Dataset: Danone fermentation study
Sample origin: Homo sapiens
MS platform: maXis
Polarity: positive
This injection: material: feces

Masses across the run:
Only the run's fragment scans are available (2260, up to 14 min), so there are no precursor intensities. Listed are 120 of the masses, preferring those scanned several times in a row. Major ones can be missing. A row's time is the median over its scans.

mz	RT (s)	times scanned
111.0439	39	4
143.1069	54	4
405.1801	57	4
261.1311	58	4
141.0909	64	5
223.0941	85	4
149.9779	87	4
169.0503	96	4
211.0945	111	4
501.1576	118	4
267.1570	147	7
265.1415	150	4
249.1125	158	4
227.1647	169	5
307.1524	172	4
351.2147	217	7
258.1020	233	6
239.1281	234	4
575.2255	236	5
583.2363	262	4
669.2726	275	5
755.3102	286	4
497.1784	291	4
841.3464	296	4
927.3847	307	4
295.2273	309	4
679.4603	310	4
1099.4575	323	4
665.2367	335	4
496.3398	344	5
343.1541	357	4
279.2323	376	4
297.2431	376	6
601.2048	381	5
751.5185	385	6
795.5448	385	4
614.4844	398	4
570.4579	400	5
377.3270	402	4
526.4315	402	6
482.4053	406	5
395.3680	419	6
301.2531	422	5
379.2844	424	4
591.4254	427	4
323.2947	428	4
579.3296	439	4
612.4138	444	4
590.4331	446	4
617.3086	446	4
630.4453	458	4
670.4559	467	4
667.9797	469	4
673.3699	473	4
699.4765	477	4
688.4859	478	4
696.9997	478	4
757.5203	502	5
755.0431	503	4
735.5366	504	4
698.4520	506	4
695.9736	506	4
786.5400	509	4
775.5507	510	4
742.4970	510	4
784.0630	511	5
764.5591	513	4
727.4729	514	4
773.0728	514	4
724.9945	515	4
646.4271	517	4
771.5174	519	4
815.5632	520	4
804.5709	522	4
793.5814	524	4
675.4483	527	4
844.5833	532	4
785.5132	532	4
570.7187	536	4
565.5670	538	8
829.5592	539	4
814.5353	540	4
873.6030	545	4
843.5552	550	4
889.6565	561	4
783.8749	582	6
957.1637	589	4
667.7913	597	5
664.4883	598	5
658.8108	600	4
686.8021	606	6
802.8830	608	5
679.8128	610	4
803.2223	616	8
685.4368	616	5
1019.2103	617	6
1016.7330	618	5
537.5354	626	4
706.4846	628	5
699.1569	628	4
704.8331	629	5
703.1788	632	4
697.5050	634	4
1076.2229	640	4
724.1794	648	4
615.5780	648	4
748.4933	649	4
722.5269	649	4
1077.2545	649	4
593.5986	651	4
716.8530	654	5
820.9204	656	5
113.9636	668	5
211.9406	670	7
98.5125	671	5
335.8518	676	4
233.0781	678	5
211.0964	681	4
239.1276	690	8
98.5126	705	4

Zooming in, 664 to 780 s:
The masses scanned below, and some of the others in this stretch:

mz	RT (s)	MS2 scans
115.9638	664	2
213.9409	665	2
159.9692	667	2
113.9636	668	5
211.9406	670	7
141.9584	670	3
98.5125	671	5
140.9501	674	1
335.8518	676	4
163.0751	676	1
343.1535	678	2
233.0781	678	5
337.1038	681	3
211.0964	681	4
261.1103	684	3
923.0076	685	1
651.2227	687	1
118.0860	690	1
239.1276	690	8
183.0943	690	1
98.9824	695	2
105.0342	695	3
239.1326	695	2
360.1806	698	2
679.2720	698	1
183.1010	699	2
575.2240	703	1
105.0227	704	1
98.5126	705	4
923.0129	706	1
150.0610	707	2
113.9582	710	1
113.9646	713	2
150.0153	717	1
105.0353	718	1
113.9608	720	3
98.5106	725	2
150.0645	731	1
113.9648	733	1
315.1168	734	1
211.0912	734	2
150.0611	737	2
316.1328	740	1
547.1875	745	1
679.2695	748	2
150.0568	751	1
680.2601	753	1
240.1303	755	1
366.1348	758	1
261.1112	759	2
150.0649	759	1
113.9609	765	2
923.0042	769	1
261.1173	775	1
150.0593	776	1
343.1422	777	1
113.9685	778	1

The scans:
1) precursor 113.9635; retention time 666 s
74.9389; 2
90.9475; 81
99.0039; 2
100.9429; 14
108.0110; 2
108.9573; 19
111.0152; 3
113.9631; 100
Likely inorganic or metal-containing ion. Estimated probability 0.80.

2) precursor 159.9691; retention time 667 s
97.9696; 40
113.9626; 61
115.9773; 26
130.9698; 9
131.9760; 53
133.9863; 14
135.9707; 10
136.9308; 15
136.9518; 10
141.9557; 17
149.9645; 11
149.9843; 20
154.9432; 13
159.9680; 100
Likely inorganic or metal-containing ion. Estimated probability 0.80.

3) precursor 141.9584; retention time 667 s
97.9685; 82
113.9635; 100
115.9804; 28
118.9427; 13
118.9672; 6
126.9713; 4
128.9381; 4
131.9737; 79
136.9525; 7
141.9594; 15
Likely inorganic or metal-containing ion. Estimated probability 0.80.

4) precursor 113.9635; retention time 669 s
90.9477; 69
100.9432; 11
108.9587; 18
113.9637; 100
Likely iron adduct ion: FeC2H4NO+. Estimated probability 0.96.

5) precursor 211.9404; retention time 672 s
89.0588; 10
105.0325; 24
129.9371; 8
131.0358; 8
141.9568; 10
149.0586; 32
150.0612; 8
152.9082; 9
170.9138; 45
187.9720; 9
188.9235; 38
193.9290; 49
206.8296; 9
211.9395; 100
Likely inorganic or metal-containing ion. Estimated probability 0.65.

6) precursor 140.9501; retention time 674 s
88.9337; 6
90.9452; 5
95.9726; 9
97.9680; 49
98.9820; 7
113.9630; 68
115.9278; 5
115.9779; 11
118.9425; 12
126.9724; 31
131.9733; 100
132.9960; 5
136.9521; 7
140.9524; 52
Likely inorganic or metal-containing ion. Estimated probability 0.80.

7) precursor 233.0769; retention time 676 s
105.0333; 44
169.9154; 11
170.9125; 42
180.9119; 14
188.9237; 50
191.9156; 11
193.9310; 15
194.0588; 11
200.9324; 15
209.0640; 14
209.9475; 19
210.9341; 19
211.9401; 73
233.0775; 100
Tentative composition C11H14NaO4+. This ion alone may not settle the call. Some main peaks are unassigned, so the spectrum may be mixed.

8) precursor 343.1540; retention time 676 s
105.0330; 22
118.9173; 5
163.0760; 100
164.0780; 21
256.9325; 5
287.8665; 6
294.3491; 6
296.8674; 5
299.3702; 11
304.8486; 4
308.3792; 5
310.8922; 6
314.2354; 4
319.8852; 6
[M+H]+ of C20H22O5; best candidate, uncertain: Di(propylene glycol) dibenzoate, CC(COCC(C)OC(=O)c1ccccc1)OC(=O)c1ccccc1. Estimated probability 0.60. Likely class: Benzene and substituted derivatives.
Ranked candidates for C20H22O5 [M+H]+:
Di(propylene glycol) dibenzoate, CC(COCC(C)OC(=O)c1ccccc1)OC(=O)c1ccccc1, p=0.60
2-(2-benzoyloxypropoxy)propyl benzoate, CC(COC(=O)c1ccccc1)OCC(C)OC(=O)c1ccccc1, p=0.07
3-(3-benzoyloxypropoxy)propyl benzoate, O=C(OCCCOCCCOC(=O)c1ccccc1)c1ccccc1, p=0.06
not listed, p=0.27
Assigned peaks:
163.0760 = C10H11O2+
105.0330 = C7H5O+

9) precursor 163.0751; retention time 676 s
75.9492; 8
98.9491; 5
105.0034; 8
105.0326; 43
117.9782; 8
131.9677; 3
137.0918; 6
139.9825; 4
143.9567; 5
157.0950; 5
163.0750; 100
Tentative composition C10H11O2+. Possibly formed in the source.

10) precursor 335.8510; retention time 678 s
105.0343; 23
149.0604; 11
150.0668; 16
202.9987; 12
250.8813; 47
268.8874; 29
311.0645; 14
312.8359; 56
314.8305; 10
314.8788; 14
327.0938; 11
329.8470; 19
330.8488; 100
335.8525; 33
Likely inorganic or metal-containing ion. Estimated probability 0.65.

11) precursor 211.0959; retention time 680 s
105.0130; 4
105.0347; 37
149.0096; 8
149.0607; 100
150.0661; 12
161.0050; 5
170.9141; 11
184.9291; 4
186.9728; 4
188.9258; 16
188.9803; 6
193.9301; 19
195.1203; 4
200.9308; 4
Composition C11H15O4+; not identified further. This scan alone may not settle the call.

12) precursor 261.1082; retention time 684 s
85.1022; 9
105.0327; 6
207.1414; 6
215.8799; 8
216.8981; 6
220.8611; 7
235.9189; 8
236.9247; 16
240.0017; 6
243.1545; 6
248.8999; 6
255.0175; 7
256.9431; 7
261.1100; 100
Tentative composition C13H18NaO4+. This ion alone may not settle the call.

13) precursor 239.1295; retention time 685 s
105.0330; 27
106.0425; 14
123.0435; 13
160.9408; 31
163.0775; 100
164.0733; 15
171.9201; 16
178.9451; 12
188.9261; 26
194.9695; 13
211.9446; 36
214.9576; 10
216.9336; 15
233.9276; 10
Not annotated.

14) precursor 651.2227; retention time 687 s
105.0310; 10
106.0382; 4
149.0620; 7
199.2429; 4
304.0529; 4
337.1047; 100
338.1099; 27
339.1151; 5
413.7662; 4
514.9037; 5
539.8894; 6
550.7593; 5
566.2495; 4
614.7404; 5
Composition C36H36NaO10+; not identified further. This scan alone may not settle the call. Estimated probability 0.96.
Assigned peaks:
105.0310 = C5H6NaO+

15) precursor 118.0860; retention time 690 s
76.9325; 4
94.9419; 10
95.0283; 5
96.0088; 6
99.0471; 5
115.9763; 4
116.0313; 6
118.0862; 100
Tentative composition C5H12NO2+.

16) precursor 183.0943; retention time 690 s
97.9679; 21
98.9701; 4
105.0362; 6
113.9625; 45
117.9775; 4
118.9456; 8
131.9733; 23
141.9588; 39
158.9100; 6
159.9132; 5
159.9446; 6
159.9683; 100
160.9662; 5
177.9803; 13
Likely inorganic or metal-containing ion. Estimated probability 0.80.

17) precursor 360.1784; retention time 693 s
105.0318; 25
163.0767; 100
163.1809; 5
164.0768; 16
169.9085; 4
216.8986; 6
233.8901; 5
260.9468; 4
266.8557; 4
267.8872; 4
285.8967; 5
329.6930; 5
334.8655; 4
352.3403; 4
Composition C20H26NO5+; not identified further. This scan alone may not settle the call.

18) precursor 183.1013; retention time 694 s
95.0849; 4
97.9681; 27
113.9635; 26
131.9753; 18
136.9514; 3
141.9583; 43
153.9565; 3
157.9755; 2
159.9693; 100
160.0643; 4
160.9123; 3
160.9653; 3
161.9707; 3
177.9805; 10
Likely inorganic or metal-containing ion. Estimated probability 0.80.

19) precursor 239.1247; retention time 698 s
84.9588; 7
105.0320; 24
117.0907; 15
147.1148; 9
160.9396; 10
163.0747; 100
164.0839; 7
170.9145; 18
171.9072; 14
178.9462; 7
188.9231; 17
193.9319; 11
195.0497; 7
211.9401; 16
Tentative composition C11H20NaO4+. This scan alone may not settle the call.

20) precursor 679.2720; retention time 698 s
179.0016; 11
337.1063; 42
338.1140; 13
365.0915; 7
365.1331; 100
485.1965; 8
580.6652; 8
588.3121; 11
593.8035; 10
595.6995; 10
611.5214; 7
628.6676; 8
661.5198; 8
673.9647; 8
Tentative composition C35H44NaO12+. Estimated probability 0.54.
Assigned peaks:
485.1965 = C21H34NaO11+
365.1331 = C29H17+
338.1140 = C20H18O5+•
337.1063 = C20H17O5+

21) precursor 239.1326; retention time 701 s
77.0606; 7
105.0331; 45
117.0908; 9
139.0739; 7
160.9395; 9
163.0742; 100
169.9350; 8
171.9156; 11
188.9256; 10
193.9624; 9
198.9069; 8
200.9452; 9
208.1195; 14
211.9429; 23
Unknown.

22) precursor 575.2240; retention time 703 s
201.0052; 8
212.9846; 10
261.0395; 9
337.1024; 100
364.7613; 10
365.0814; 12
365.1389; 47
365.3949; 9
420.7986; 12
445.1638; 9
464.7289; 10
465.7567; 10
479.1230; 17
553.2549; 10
Likely formula C31H36O9 ([M+Na]+, ion C31H36NaO9+). This scan alone may not settle the call. Estimated probability 0.74.
Assigned peaks:
365.1389 = C22H21O5+
337.1024 = C18H18NaO5+
261.0395 = C13H9O6+

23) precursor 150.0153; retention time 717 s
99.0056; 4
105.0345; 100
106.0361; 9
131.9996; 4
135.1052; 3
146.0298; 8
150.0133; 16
Ranked ion formulas (unconfirmed): C3H8N3S2+ 0.11.

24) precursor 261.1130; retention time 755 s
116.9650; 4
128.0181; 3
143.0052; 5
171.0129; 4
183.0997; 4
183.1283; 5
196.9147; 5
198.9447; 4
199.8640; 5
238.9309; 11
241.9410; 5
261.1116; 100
Tentative composition C15H17O4+. This scan alone may not settle the call.

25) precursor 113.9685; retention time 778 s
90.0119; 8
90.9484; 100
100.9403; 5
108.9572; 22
Likely inorganic or metal-containing ion. This scan alone may not settle the call. Estimated probability 0.70.

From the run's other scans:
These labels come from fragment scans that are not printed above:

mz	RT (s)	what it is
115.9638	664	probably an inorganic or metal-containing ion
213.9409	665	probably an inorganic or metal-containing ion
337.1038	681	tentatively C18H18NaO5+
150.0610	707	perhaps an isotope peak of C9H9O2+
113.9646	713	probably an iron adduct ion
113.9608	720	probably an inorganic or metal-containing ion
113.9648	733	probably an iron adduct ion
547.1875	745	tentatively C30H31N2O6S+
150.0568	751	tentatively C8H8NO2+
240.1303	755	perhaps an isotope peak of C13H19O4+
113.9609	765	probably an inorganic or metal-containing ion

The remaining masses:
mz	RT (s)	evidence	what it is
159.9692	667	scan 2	probably an inorganic or metal-containing ion
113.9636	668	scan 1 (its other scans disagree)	probably an inorganic or metal-containing ion
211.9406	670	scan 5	probably an inorganic or metal-containing ion
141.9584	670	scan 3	probably an inorganic or metal-containing ion
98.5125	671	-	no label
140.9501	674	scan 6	probably an inorganic or metal-containing ion
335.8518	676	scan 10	probably an inorganic or metal-containing ion
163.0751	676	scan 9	tentatively C10H11O2+
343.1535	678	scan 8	tentatively Di(propylene glycol) dibenzoate, C20H22O5 [M+H]+, usually a lab contaminant
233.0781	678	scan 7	tentatively C11H14NaO4+ (the spectrum may be mixed)
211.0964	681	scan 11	probably C11H15O4+
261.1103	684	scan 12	tentatively C13H18NaO4+
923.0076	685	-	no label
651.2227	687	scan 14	probably C36H36NaO10+
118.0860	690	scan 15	tentatively C5H12NO2+
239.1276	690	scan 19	tentatively C11H20NaO4+
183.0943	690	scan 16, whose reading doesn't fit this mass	no label
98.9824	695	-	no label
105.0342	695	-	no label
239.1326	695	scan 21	no label
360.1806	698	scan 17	probably C20H26NO5+
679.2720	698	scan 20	tentatively C35H44NaO12+
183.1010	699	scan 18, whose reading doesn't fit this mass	no label
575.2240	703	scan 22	probably C31H36O9 [M+Na]+
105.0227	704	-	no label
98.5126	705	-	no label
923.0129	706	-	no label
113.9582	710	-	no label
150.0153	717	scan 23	no label
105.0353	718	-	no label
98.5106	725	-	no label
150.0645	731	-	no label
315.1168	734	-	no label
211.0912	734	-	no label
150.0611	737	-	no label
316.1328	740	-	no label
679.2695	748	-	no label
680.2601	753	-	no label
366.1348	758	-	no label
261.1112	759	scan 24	tentatively C15H17O4+
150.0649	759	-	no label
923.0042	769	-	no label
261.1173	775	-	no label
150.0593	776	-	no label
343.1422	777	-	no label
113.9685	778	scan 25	probably an inorganic or metal-containing ion